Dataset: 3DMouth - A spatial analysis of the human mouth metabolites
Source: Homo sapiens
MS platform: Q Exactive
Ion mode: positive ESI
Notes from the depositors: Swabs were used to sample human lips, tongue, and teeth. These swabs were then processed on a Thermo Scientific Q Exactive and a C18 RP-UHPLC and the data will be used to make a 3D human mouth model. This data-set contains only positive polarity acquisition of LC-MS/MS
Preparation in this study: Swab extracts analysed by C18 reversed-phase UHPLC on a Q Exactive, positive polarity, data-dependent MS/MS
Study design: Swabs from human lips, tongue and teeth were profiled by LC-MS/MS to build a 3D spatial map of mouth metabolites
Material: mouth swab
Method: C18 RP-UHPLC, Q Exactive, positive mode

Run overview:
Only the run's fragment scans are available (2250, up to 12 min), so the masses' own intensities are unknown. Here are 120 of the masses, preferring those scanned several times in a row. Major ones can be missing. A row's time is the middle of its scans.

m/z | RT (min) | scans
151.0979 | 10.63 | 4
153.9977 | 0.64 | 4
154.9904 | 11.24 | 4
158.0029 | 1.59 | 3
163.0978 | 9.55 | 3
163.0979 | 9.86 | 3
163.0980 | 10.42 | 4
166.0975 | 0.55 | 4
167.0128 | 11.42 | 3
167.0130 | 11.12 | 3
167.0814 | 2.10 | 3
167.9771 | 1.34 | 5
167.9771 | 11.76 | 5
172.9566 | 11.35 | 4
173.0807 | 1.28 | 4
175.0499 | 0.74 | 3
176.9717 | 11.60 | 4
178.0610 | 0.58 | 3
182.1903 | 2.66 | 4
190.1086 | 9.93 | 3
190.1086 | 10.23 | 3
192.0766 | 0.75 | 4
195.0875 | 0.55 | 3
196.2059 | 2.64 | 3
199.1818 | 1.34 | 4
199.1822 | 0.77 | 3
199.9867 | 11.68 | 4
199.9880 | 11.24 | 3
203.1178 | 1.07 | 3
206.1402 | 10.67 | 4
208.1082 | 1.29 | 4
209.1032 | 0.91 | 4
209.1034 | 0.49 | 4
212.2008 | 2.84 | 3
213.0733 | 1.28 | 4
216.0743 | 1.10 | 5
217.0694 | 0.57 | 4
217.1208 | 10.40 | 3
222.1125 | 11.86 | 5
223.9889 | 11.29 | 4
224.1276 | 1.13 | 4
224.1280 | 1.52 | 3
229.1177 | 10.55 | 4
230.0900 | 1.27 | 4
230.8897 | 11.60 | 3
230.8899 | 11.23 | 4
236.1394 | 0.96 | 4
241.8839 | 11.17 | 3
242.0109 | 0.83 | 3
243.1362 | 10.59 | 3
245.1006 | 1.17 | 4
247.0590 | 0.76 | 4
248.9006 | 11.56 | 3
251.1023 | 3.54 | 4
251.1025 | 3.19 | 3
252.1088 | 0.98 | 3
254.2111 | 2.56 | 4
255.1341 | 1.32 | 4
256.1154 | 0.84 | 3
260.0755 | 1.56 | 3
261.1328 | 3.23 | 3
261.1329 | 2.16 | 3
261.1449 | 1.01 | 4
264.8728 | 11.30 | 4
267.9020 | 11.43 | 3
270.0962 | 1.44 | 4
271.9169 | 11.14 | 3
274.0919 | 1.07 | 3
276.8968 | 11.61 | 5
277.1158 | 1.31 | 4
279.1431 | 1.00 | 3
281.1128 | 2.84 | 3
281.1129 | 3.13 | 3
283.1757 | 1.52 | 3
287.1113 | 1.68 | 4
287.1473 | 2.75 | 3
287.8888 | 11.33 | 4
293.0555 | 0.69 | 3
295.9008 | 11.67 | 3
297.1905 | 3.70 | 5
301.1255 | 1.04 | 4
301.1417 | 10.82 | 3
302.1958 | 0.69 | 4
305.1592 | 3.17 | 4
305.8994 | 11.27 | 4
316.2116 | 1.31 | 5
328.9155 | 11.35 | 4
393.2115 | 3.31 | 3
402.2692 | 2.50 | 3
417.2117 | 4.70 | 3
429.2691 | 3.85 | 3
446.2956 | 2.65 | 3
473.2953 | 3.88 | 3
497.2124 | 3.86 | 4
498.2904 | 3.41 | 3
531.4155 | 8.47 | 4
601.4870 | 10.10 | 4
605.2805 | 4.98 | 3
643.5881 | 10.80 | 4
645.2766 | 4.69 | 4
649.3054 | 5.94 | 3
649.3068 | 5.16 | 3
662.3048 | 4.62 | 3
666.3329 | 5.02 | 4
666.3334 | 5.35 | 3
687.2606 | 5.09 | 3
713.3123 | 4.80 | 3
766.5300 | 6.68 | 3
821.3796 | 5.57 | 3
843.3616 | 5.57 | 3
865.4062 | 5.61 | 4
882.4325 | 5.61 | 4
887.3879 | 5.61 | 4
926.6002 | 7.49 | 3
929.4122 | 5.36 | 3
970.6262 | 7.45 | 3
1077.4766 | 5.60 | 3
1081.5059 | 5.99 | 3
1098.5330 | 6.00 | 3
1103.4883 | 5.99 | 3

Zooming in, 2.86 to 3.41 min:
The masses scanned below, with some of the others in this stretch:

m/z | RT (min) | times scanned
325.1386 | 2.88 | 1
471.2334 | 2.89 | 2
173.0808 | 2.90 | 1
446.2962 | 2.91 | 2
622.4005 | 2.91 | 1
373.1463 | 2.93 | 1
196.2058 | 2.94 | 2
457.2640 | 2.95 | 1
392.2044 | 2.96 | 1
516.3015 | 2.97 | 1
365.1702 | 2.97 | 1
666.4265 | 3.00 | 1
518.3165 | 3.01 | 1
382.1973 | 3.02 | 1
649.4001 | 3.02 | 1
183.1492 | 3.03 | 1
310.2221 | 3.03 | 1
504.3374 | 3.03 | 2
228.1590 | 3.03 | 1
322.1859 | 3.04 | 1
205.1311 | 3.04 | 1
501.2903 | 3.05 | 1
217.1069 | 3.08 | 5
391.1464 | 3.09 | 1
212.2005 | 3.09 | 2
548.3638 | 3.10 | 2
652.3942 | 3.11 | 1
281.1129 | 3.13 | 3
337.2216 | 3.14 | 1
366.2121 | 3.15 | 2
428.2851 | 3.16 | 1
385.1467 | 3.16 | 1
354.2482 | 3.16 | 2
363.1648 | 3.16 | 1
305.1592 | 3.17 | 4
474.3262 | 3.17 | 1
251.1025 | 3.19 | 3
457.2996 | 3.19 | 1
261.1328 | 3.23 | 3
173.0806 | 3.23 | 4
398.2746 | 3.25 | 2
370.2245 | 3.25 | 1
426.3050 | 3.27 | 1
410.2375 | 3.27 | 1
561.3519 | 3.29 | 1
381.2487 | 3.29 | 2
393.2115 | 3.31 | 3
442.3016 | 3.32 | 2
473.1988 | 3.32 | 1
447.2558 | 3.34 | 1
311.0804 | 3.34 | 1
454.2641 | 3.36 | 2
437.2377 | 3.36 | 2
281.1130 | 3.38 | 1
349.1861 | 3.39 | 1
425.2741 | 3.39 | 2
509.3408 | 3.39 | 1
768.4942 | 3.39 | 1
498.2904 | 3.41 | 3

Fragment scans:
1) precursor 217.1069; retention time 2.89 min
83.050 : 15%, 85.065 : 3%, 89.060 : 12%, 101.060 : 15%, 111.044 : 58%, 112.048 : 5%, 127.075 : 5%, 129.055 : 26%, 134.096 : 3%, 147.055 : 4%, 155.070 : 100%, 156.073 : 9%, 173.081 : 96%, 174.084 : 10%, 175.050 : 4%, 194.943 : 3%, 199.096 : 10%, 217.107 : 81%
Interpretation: Composition C10H17O5+; not identified further. May be an in-source fragment.
Peaks: m/z 217.107 C10H17O5+ precursor; m/z 199.096 C10H15O4+ (loss of H2O); m/z 173.081 C8H13O4+ (loss of C2H4O); m/z 155.070 C8H11O3+ (loss of C2H6O2); m/z 129.055 C6H9O3+ (loss of C4H8O2); m/z 127.075 C7H11O2+ (loss of C3H6O3); m/z 111.044 C6H7O2+ (loss of C4H10O3); m/z 101.060 C5H9O2+ (loss of C5H8O3); m/z 89.060 C4H9O2+ (loss of C6H8O3); m/z 83.050 C5H7O+ (loss of C5H10O4)

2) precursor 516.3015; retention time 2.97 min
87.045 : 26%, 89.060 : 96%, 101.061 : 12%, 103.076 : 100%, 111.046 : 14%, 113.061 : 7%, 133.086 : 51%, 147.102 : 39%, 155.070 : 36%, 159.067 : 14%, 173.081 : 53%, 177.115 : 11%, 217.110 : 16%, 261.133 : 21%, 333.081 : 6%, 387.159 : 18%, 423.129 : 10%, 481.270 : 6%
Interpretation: [M+NH4]+ of C22H42O12; a weak lead is O=C(O)CCCCC(=O)OCCOCCOCCOCCOCCOCCOCCOCCO or something close to it.
Ranked candidates for C22H42O12 [M+NH4]+: O=C(O)CCCCC(=O)OCCOCCOCCOCCOCCOCCOCCOCCO: 26%; something else: 74%
Peaks: m/z 261.133 C12H21O6+; m/z 173.081 C8H13O4+; m/z 155.070 C8H11O3+; m/z 147.102 C7H15O3+; m/z 113.061 C6H9O2+; m/z 111.046 C6H7O2+; m/z 103.076 C5H11O2+; m/z 101.061 C5H9O2+; m/z 89.060 C4H9O2+; m/z 87.045 C4H7O2+

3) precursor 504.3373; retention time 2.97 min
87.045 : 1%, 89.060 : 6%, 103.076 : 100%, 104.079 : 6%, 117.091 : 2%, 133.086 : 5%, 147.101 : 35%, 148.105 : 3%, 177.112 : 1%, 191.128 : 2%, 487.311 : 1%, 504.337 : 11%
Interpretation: [M+NH4]+ of C22H46O11; best candidate, uncertain: COCCOCCOCCOCCOCCOCCOCCOCCOCCOCCOC.
Ranked candidates for C22H46O11 [M+NH4]+: COCCOCCOCCOCCOCCOCCOCCOCCOCCOCCOC: 61%; something else: 39%
Peaks: m/z 504.337 C22H50NO11+ precursor; m/z 147.101 C7H15O3+; m/z 103.076 C5H11O2+; m/z 89.060 C4H9O2+

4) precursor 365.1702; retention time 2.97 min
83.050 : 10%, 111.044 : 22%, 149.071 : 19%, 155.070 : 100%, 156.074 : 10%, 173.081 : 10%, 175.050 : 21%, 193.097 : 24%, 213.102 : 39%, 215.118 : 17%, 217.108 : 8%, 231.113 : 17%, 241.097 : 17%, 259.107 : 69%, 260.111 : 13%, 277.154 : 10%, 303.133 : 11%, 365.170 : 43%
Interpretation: C18H25N2O6+; most likely C18H24N2O6 as [M+H]+. No structure assigned.
Peaks: m/z 365.170 C18H25N2O6+ precursor; m/z 303.133 C16H19N2O4+ (loss of C2H6O2); m/z 277.154 C15H21N2O3+ (loss of C3H4O3); m/z 259.107 C14H15N2O3+ (loss of C4H10O3); m/z 231.113 C13H15N2O2+ (loss of C5H10O4); m/z 217.108 C10H17O5+ (loss of C8H8N2O); m/z 215.118 C13H15N2O+ (loss of C5H10O5); m/z 213.102 C13H13N2O+ (loss of C5H12O5); m/z 193.097 C10H13N2O2+ (loss of C8H12O4); m/z 175.050 C9H7N2O2+ (loss of C9H18O4); m/z 173.081 C8H13O4+ (loss of C10H12N2O2); m/z 155.070 C8H11O3+; m/z 149.071 C8H9N2O+; m/z 111.044 C6H7O2+; m/z 83.050 C5H7O+

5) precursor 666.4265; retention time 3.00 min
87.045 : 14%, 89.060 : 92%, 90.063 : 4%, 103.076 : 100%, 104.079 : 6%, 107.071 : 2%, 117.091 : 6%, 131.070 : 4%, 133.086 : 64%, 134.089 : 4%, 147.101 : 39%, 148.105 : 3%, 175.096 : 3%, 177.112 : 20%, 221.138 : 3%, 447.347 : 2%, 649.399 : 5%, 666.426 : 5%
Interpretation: Likely COCCOCCOCCOCCOCCOCCOCCOCCOCCOCCOCCOCCOCCOCCO (C29H60O15, [M+NH4]+).
Ranked candidates for C29H60O15 [M+NH4]+: COCCOCCOCCOCCOCCOCCOCCOCCOCCOCCOCCOCCOCCOCCO: 72%; something else: 28%
Peaks: m/z 666.426 C29H64NO15+ precursor; m/z 649.399 C29H61O15+ (loss of NH3); m/z 177.112 C8H17O4+; m/z 147.101 C7H15O3+ (piece *CCOCCOCCOC); m/z 131.070 C6H11O3+; m/z 117.091 C6H13O2+; m/z 103.076 C5H11O2+ (piece *CCOCCOC); m/z 89.060 C4H9O2+; m/z 87.045 C4H7O2+

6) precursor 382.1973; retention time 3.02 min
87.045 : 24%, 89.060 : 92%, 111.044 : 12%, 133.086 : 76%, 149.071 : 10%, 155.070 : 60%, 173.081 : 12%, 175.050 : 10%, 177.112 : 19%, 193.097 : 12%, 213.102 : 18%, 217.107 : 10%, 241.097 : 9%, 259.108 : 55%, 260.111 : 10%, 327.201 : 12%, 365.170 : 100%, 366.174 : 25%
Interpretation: Elutes with scan 4, and together they fit one molecule, C18H24N2O6, as [M+H]+ there and [M+NH4]+ here. So this ion is probably C18H28N3O6+.
Peaks: m/z 365.170 C18H25N2O6+ (loss of NH3); m/z 217.107 C10H17O5+ (loss of C8H11N3O); m/z 193.097 C10H13N2O2+ (loss of C8H15NO4); m/z 177.112 C8H17O4+; m/z 175.050 C9H7N2O2+; m/z 173.081 C8H13O4+; m/z 155.070 C8H11O3+; m/z 149.071 C8H9N2O+; m/z 111.044 C6H7O2+; m/z 89.060 C4H9O2+; m/z 87.045 C4H7O2+

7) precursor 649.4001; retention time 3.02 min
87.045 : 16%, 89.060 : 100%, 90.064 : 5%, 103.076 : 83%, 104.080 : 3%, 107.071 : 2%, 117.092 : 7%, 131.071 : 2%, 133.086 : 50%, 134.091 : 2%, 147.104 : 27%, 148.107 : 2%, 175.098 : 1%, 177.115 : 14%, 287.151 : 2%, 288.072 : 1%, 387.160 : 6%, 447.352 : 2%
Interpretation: Elutes with scan 5, and together they fit one molecule, C29H60O15, as [M+NH4]+ there and [M+H]+ here. [M+H]+ of C29H60O15; a weak lead is COCCOCCOCCOCCOCCOCCOCCOCCOCCOCCOCCOCCOCCOCCO or something close to it.
Ranked candidates for C29H60O15 [M+H]+: COCCOCCOCCOCCOCCOCCOCCOCCOCCOCCOCCOCCOCCOCCO: 40%; something else: 60%
Peaks: m/z 117.092 C6H13O2+; m/z 103.076 C5H11O2+; m/z 89.060 C4H9O2+; m/z 87.045 C4H7O2+

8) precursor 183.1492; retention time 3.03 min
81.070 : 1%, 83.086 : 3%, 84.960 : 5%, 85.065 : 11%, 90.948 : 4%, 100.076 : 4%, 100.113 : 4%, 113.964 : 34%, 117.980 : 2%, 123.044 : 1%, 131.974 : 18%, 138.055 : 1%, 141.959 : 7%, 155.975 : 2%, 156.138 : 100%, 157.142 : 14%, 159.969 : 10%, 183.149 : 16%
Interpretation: C10H19N2O+; most likely C10H18N2O as [M+H]+. No structure assigned. A better scan would help confirm this.
Peaks: m/z 183.149 C10H19N2O+ precursor; m/z 156.138 C9H18NO+ (loss of HCN); m/z 85.065 C5H9O+ (loss of C5H10N2)

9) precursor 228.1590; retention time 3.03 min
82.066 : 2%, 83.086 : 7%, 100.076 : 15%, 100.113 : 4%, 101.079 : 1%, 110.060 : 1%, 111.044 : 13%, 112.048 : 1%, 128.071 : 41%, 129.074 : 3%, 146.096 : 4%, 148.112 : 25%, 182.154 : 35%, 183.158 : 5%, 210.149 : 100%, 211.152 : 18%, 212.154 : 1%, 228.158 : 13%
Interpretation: C12H22NO3+; most likely C12H21NO3 as [M+H]+. No structure assigned.
Ranked candidates for C12H21NO3 [M+H]+: 6-(cyclohexylamino)-6-oxohexanoic acid, O=C(O)CCCCC(=O)NC1CCCCC1: 24%; something else: 76%
Peaks: m/z 228.158 C12H22NO3+ precursor; m/z 210.149 C12H20NO2+ (loss of H2O); m/z 182.154 C11H20NO+ (loss of CH2O2); m/z 148.112 C10H14N+; m/z 146.096 C10H12N+; m/z 128.071 C6H10NO2+ (loss of C6H12O); m/z 111.044 C6H7O2+ (loss of C6H15NO); m/z 100.076 C5H10NO+ (loss of C7H12O2); m/z 83.086 C6H11+ (loss of C6H11NO3)

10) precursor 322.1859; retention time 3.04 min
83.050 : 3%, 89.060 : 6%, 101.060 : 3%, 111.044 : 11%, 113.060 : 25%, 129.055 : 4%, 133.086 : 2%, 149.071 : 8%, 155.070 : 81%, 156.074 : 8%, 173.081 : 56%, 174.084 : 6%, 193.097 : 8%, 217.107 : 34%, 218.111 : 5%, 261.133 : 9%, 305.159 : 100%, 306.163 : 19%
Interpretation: [M+NH4]+ of C14H24O7; best candidate, uncertain: 1,4,7,10,13-pentaoxacyclononadecane-14,19-dione, O=C1CCCCC(=O)OCCOCCOCCOCCO1.
Ranked candidates for C14H24O7 [M+NH4]+: 1,4,7,10,13-pentaoxacyclononadecane-14,19-dione, O=C1CCCCC(=O)OCCOCCOCCOCCO1: 52%; something else: 48%
Peaks: m/z 305.159 C14H25O7+ (loss of NH3); m/z 261.133 C12H21O6+ (loss of C2H7NO); m/z 217.107 C10H17O5+ (loss of C4H11NO2); m/z 173.081 C8H13O4+ (loss of C6H15NO3); m/z 155.070 C8H11O3+; m/z 129.055 C6H9O3+ (loss of C8H19NO4); m/z 113.060 C6H9O2+; m/z 111.044 C6H7O2+; m/z 89.060 C4H9O2+

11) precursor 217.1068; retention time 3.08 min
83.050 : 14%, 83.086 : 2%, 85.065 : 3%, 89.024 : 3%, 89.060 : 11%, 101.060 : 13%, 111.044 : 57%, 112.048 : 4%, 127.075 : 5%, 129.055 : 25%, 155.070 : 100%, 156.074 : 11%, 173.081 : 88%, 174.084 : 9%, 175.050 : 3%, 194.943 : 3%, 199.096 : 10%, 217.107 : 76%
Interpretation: Composition C10H17O5+; not identified further. May be an in-source fragment.
Peaks: m/z 217.107 C10H17O5+ precursor; m/z 199.096 C10H15O4+ (loss of H2O); m/z 173.081 C8H13O4+ (loss of C2H4O); m/z 155.070 C8H11O3+ (loss of C2H6O2); m/z 129.055 C6H9O3+ (loss of C4H8O2); m/z 127.075 C7H11O2+ (loss of C3H6O3); m/z 111.044 C6H7O2+ (loss of C4H10O3); m/z 101.060 C5H9O2+ (loss of C5H8O3); m/z 89.060 C4H9O2+ (loss of C6H8O3); m/z 83.050 C5H7O+ (loss of C5H10O4)

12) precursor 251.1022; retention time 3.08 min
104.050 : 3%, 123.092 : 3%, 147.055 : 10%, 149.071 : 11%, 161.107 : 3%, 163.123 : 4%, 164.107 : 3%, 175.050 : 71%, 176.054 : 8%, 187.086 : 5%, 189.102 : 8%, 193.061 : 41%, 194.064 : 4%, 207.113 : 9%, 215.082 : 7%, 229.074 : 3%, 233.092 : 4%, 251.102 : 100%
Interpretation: C12H15N2O4+; most likely C12H14N2O4 as [M+H]+. No structure assigned.
Peaks: m/z 251.102 C12H15N2O4+ precursor; m/z 233.092 C12H13N2O3+ (loss of H2O); m/z 215.082 C12H11N2O2+ (loss of 2 H2O); m/z 207.113 C11H15N2O2+ (loss of CO2); m/z 193.061 C9H9N2O3+ (loss of C3H6O); m/z 189.102 C11H13N2O+ (loss of CH2O3); m/z 187.086 C11H11N2O+ (loss of CH2O2 + H2O); m/z 175.050 C9H7N2O2+ (loss of C3H8O2); m/z 164.107 C10H14NO+ (loss of C2HNO3); m/z 163.123 C10H15N2+ (loss of C2O4); m/z 161.107 C10H13N2+ (loss of C2H2O4); m/z 149.071 C8H9N2O+ (loss of C4H6O3); m/z 147.055 C8H7N2O+ (loss of C4H8O3); m/z 123.092 C7H11N2+ (loss of C5H4O4); m/z 104.050 C7H6N+ (loss of C5H9NO4)

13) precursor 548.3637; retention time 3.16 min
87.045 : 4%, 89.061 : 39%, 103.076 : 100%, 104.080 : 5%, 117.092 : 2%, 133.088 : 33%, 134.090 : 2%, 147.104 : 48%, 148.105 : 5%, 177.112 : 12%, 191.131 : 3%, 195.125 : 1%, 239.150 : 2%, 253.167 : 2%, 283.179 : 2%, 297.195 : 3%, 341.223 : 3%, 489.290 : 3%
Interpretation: Composition C24H54NO12+; not identified further. Likely class: Organooxygen compounds.
Peaks: m/z 177.112 C8H17O4+; m/z 103.076 C5H11O2+; m/z 89.061 C4H9O2+; m/z 87.045 C4H7O2+

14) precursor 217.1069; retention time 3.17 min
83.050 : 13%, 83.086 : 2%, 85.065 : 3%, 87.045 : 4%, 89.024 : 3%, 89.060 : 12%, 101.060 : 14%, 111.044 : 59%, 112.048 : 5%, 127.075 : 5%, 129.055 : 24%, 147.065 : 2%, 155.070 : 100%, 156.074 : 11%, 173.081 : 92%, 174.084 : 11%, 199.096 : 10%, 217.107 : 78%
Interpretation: Composition C10H17O5+; not identified further. May be an in-source fragment.
Peaks: m/z 217.107 C10H17O5+ precursor; m/z 199.096 C10H15O4+ (loss of H2O); m/z 173.081 C8H13O4+ (loss of C2H4O); m/z 155.070 C8H11O3+ (loss of C2H6O2); m/z 129.055 C6H9O3+ (loss of C4H8O2); m/z 127.075 C7H11O2+ (loss of C3H6O3); m/z 111.044 C6H7O2+ (loss of C4H10O3); m/z 101.060 C5H9O2+ (loss of C5H8O3); m/z 89.060 C4H9O2+ (loss of C6H8O3); m/z 83.050 C5H7O+ (loss of C5H10O4)

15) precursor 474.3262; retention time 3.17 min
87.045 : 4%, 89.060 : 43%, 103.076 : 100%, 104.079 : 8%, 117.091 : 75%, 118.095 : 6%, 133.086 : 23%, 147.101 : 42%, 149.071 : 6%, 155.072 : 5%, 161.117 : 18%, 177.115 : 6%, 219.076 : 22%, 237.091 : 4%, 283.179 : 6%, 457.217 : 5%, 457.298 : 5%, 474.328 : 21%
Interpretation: Composition C21H48NO10+; not identified further. Likely class: Organooxygen compounds.
Peaks: m/z 474.328 C21H48NO10+ precursor; m/z 457.298 C21H45O10+ (loss of NH3); m/z 161.117 C8H17O3+; m/z 147.101 C7H15O3+; m/z 117.091 C6H13O2+; m/z 103.076 C5H11O2+; m/z 89.060 C4H9O2+; m/z 87.045 C4H7O2+

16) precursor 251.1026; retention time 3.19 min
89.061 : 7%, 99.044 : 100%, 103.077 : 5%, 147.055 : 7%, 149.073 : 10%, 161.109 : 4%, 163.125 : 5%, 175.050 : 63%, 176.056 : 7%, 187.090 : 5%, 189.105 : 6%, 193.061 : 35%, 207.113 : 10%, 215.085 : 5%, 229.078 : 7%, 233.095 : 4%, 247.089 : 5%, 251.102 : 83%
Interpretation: C12H15N2O4+; most likely C12H14N2O4 as [M+H]+. No structure assigned.
Peaks: m/z 251.102 C12H15N2O4+ precursor; m/z 233.095 C12H13N2O3+ (loss of H2O); m/z 207.113 C11H15N2O2+ (loss of CO2); m/z 193.061 C9H9N2O3+ (loss of C3H6O); m/z 175.050 C9H7N2O2+ (loss of C3H8O2); m/z 147.055 C8H7N2O+ (loss of C4H8O3); m/z 103.077 C5H11O2+ (loss of C7H4N2O2); m/z 99.044 C5H7O2+ (loss of C7H8N2O2); m/z 89.061 C4H9O2+ (loss of C8H6N2O2)

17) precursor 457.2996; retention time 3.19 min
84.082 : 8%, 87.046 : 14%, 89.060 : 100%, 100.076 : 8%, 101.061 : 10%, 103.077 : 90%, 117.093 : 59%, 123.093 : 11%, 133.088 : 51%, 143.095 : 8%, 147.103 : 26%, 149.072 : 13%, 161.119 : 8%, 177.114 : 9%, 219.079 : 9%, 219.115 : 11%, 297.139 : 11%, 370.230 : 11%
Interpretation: Composition C21H45O10+; not identified further. Another ion of the same compound would help confirm this.
Peaks: m/z 177.114 C8H17O4+; m/z 161.119 C8H17O3+; m/z 117.093 C6H13O2+; m/z 103.077 C5H11O2+; m/z 101.061 C5H9O2+; m/z 89.060 C4H9O2+; m/z 87.046 C4H7O2+

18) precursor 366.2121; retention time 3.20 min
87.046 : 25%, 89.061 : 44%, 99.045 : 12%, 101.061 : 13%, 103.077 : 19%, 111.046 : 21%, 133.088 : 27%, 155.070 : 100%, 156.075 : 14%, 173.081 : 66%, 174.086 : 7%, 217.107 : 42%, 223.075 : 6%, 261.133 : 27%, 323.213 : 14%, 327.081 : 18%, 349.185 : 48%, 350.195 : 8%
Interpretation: C16H32NO8+; most likely C16H28O8 as [M+NH4]+. No structure assigned.
Peaks: m/z 349.185 C16H29O8+ (loss of NH3); m/z 261.133 C12H21O6+ (loss of C4H11NO2); m/z 217.107 C10H17O5+ (loss of C6H15NO3); m/z 173.081 C8H13O4+ (loss of C8H19NO4); m/z 155.070 C8H11O3+; m/z 111.046 C6H7O2+; m/z 103.077 C5H11O2+; m/z 101.061 C5H9O2+; m/z 99.045 C5H7O2+; m/z 89.061 C4H9O2+; m/z 87.046 C4H7O2+

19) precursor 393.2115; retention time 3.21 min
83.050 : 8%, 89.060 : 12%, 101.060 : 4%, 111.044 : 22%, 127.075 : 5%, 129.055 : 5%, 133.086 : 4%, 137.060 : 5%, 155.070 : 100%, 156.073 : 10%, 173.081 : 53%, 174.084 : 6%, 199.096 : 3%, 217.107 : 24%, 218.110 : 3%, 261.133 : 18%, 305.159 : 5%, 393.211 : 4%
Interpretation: C18H33O9+; most likely C18H32O9 as [M+H]+. No structure assigned.
Peaks: m/z 393.211 C18H33O9+ precursor; m/z 305.159 C14H25O7+ (loss of C4H8O2); m/z 261.133 C12H21O6+ (loss of C6H12O3); m/z 217.107 C10H17O5+ (loss of C8H16O4); m/z 173.081 C8H13O4+; m/z 155.070 C8H11O3+; m/z 137.060 C8H9O2+; m/z 129.055 C6H9O3+; m/z 127.075 C7H11O2+; m/z 111.044 C6H7O2+; m/z 101.060 C5H9O2+; m/z 89.060 C4H9O2+; m/z 83.050 C5H7O+

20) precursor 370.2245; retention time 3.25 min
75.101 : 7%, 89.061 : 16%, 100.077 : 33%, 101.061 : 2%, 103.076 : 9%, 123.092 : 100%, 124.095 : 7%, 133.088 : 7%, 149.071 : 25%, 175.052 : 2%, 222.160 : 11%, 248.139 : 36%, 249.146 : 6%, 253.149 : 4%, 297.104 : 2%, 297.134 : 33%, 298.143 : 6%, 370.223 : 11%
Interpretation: C20H28N5O2+; most likely C20H27N5O2 as [M+H]+. No structure assigned.
Peaks: m/z 370.223 C20H28N5O2+ precursor; m/z 297.134 C16H17N4O2+ (loss of C4H11N); m/z 248.139 C13H18N3O2+ (loss of C7H10N2); m/z 222.160 C12H20N3O+ (loss of C8H8N2O); m/z 149.071 C8H9N2O+; m/z 123.092 C7H11N2+; m/z 103.076 C5H11O2+; m/z 100.077 C5H10NO+

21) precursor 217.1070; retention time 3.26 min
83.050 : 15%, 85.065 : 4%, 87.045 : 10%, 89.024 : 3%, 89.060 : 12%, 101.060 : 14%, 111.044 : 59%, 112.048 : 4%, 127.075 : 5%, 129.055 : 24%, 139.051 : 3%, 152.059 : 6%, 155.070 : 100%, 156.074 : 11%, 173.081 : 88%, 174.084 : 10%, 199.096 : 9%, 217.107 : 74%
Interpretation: Composition C10H17O5+; not identified further. May be an in-source fragment.
Peaks: m/z 217.107 C10H17O5+ precursor; m/z 199.096 C10H15O4+ (loss of H2O); m/z 173.081 C8H13O4+ (loss of C2H4O); m/z 155.070 C8H11O3+ (loss of C2H6O2); m/z 129.055 C6H9O3+ (loss of C4H8O2); m/z 127.075 C7H11O2+ (loss of C3H6O3); m/z 111.044 C6H7O2+ (loss of C4H10O3); m/z 101.060 C5H9O2+ (loss of C5H8O3); m/z 89.060 C4H9O2+ (loss of C6H8O3); m/z 87.045 C4H7O2+ (loss of C6H10O3); m/z 85.065 C5H9O+ (loss of C5H8O4); m/z 83.050 C5H7O+ (loss of C5H10O4)

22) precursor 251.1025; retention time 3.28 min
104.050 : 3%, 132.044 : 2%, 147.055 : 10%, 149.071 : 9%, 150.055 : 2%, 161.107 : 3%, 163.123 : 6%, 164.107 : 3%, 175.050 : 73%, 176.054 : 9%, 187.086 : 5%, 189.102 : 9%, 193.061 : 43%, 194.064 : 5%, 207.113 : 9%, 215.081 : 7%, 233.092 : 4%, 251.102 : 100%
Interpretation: C12H15N2O4+; most likely C12H14N2O4 as [M+H]+. No structure assigned.
Peaks: m/z 251.102 C12H15N2O4+ precursor; m/z 233.092 C12H13N2O3+ (loss of H2O); m/z 215.081 C12H11N2O2+ (loss of 2 H2O); m/z 207.113 C11H15N2O2+ (loss of CO2); m/z 193.061 C9H9N2O3+ (loss of C3H6O); m/z 189.102 C11H13N2O+ (loss of CH2O3); m/z 187.086 C11H11N2O+ (loss of CH2O2 + H2O); m/z 175.050 C9H7N2O2+ (loss of C3H8O2); m/z 164.107 C10H14NO+ (loss of C2HNO3); m/z 163.123 C10H15N2+ (loss of C2O4); m/z 161.107 C10H13N2+ (loss of C2H2O4); m/z 149.071 C8H9N2O+ (loss of C4H6O3); m/z 147.055 C8H7N2O+ (loss of C4H8O3)

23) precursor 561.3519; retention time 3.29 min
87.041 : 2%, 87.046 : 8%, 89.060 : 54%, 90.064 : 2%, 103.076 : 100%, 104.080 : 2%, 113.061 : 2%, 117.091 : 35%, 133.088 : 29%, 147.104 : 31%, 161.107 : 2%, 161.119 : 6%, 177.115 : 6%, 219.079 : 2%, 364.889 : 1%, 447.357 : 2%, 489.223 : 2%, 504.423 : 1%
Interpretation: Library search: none. No confident formula. Low-mass fragments fit 89.060 C4H9O2+, 87.046 C4H7O2+.

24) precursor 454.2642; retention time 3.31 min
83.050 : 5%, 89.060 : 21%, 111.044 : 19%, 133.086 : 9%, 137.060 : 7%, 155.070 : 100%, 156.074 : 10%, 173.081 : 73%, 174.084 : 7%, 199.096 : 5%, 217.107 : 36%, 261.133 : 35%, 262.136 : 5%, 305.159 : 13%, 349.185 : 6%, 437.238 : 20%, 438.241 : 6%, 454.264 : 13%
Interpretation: C20H40NO10+; most likely C20H36O10 as [M+NH4]+. No structure assigned. Likely class: Carboxylic acids and derivatives.
Ranked candidates for C20H36O10 [M+NH4]+: O=C1CCCCC(=O)OCCOCCOCCOCCOCCOCCOCCO1 (in silico): 15%; something else: 85%
Peaks: m/z 454.264 C20H40NO10+ precursor; m/z 437.238 C20H37O10+ (loss of NH3); m/z 349.185 C16H29O8+ (loss of C4H11NO2); m/z 305.159 C14H25O7+ (loss of C6H15NO3); m/z 261.133 C12H21O6+ (loss of C8H19NO4); m/z 217.107 C10H17O5+; m/z 199.096 C10H15O4+; m/z 173.081 C8H13O4+; m/z 155.070 C8H11O3+; m/z 137.060 C8H9O2+; m/z 111.044 C6H7O2+; m/z 89.060 C4H9O2+; m/z 83.050 C5H7O+

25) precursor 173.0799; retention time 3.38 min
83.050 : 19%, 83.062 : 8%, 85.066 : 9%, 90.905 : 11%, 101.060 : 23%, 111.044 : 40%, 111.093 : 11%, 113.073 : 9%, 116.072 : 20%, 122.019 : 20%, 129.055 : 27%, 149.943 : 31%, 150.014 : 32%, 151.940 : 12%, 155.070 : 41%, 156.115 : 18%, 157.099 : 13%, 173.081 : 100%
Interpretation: Best ion formula, uncertain: C8H13O4+. May be an in-source fragment.

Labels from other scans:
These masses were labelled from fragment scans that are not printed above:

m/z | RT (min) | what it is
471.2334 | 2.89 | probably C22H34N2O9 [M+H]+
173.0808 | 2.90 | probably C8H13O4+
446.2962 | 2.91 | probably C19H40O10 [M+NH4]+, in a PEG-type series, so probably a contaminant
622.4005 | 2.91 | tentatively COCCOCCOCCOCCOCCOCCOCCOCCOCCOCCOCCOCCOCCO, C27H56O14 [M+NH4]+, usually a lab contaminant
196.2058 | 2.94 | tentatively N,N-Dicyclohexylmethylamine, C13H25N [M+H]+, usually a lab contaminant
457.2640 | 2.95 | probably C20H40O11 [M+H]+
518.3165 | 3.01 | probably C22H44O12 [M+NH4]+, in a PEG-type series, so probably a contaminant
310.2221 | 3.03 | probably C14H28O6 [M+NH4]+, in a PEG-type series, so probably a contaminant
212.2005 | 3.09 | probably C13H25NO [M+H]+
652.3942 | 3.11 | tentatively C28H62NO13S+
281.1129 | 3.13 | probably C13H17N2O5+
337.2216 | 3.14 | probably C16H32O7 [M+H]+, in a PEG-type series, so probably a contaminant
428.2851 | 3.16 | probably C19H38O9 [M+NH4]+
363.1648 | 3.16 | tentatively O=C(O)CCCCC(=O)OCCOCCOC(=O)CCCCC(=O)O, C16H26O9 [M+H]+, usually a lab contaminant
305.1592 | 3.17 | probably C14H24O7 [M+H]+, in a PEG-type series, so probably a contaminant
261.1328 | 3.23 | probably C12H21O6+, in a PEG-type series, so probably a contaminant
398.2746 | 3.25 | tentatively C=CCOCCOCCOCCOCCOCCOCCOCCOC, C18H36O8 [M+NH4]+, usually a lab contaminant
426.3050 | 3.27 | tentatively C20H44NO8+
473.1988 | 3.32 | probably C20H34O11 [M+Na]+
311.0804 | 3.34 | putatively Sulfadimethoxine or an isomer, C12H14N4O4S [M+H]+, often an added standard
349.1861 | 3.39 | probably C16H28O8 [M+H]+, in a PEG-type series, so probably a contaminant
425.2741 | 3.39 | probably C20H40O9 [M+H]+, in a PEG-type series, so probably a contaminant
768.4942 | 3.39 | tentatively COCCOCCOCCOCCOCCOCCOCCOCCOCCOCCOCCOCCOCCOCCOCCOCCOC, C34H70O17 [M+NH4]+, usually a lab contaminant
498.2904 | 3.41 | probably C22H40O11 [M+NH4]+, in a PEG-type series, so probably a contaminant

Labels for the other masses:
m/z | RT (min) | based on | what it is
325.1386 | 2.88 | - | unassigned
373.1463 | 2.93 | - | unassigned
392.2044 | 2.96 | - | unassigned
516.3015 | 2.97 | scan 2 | tentatively O=C(O)CCCCC(=O)OCCOCCOCCOCCOCCOCCOCCOCCO or an isomer, C22H42O12 [M+NH4]+, usually a lab contaminant
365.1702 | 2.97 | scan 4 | probably C18H24N2O6 [M+H]+
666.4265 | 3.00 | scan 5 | likely COCCOCCOCCOCCOCCOCCOCCOCCOCCOCCOCCOCCOCCOCCO, C29H60O15 [M+NH4]+, usually a lab contaminant
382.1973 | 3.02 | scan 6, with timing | probably [M+NH4]+ of the molecule that gives 365.1702 (C18H24N2O6)
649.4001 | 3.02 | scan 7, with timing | probably [M+H]+ of the molecule that gives 666.4265 (likely COCCOCCOCCOCCOCCOCCOCCOCCOCCOCCOCCOCCOCCOCCO), usually a lab contaminant
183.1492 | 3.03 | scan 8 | probably C10H18N2O [M+H]+
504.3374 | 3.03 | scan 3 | tentatively COCCOCCOCCOCCOCCOCCOCCOCCOCCOCCOC, C22H46O11 [M+NH4]+, usually a lab contaminant
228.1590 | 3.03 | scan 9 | probably C12H21NO3 [M+H]+
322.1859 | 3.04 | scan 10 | tentatively 1,4,7,10,13-pentaoxacyclononadecane-14,19-dione, C14H24O7 [M+NH4]+, usually a lab contaminant
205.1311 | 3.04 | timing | probably [M+Na]+ of the molecule that gives 183.1492 (C10H18N2O)
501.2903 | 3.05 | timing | probably [M+H]+ of the molecule that gives 518.3165 (C22H44O12), in a PEG-type series, so probably a contaminant
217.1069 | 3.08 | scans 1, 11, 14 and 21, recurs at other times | C10H17O5+ (perhaps background, or a peak's tail)
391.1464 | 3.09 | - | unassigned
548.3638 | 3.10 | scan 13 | C24H54NO12+, in a PEG-type series, so probably a contaminant
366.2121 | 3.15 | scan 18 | probably C16H28O8 [M+NH4]+, in a PEG-type series, so probably a contaminant
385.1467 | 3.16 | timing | probably [M+Na]+ of the molecule that gives 363.1648 (tentatively O=C(O)CCCCC(=O)OCCOCCOC(=O)CCCCC(=O)O), usually a lab contaminant
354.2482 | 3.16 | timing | probably [M+NH4]+ of the molecule that gives 337.2216 (C16H32O7), in a PEG-type series, so probably a contaminant
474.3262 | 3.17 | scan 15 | C21H48NO10+
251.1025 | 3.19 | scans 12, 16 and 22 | probably C12H14N2O4 [M+H]+
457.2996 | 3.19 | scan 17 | probably C21H45O10+
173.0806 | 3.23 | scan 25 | tentatively C8H13O4+
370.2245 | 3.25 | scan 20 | probably C20H27N5O2 [M+H]+
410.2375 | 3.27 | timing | probably [M+NH4]+ of the molecule that gives 393.2115 (C18H32O9), in a PEG-type series, so probably a contaminant
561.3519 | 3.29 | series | likely an ethoxylated polymer, in a series with steps of C2H4O
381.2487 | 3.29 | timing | probably [M+H]+ of the molecule that gives 398.2746 (tentatively C=CCOCCOCCOCCOCCOCCOCCOCCOC), usually a lab contaminant
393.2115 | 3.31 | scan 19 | probably C18H32O9 [M+H]+, in a PEG-type series, so probably a contaminant
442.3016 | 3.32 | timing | probably [M+NH4]+ of the molecule that gives 425.2741 (C20H40O9), in a PEG-type series, so probably a contaminant
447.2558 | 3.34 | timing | probably [M+Na]+ of the molecule that gives 425.2741 (C20H40O9), in a PEG-type series, so probably a contaminant
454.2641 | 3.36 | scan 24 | probably C20H36O10 [M+NH4]+, in a PEG-type series, so probably a contaminant
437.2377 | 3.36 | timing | probably [M+H]+ of the molecule that gives 454.2641 (C20H36O10), in a PEG-type series, so probably a contaminant
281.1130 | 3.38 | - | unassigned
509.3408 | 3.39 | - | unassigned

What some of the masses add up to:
- At 2.97 min, 2 masses probably come from one molecule, C18H24N2O6: 365.1702 [M+H]+ and 382.1973 [M+NH4]+.
- At 3.00 min, 2 masses probably come from one molecule, likely COCCOCCOCCOCCOCCOCCOCCOCCOCCOCCOCCOCCOCCOCCO (C29H60O15), usually a lab contaminant: 666.4265 [M+NH4]+ and 649.4001 [M+H]+.
- At 3.01 min, 2 masses probably come from one molecule, C22H44O12, in a PEG-type series, so probably a contaminant: 518.3165 [M+NH4]+ and 501.2903 [M+H]+.
- At 3.03 min, 2 masses probably come from one molecule, C10H18N2O: 183.1492 [M+H]+ and 205.1311 [M+Na]+.
- At 3.14 min, 2 masses probably come from one molecule, C16H32O7, in a PEG-type series, so probably a contaminant: 337.2216 [M+H]+ and 354.2482 [M+NH4]+.
- At 3.16 min, 2 masses probably come from one molecule, tentatively O=C(O)CCCCC(=O)OCCOCCOC(=O)CCCCC(=O)O (C16H26O9), usually a lab contaminant: 363.1648 [M+H]+ and 385.1467 [M+Na]+.
- At 3.25 min, 2 masses probably come from one molecule, tentatively C=CCOCCOCCOCCOCCOCCOCCOCCOC (C18H36O8), usually a lab contaminant: 398.2746 [M+NH4]+ and 381.2487 [M+H]+.
- At 3.31 min, 2 masses probably come from one molecule, C18H32O9, in a PEG-type series, so probably a contaminant: 393.2115 [M+H]+ and 410.2375 [M+NH4]+.
- At 3.36 min, 2 masses probably come from one molecule, C20H36O10, in a PEG-type series, so probably a contaminant: 454.2641 [M+NH4]+ and 437.2377 [M+H]+.
- At 3.39 min, 3 masses probably come from one molecule, C20H40O9, in a PEG-type series, so probably a contaminant: 425.2741 [M+H]+, 447.2558 [M+Na]+ and 442.3016 [M+NH4]+.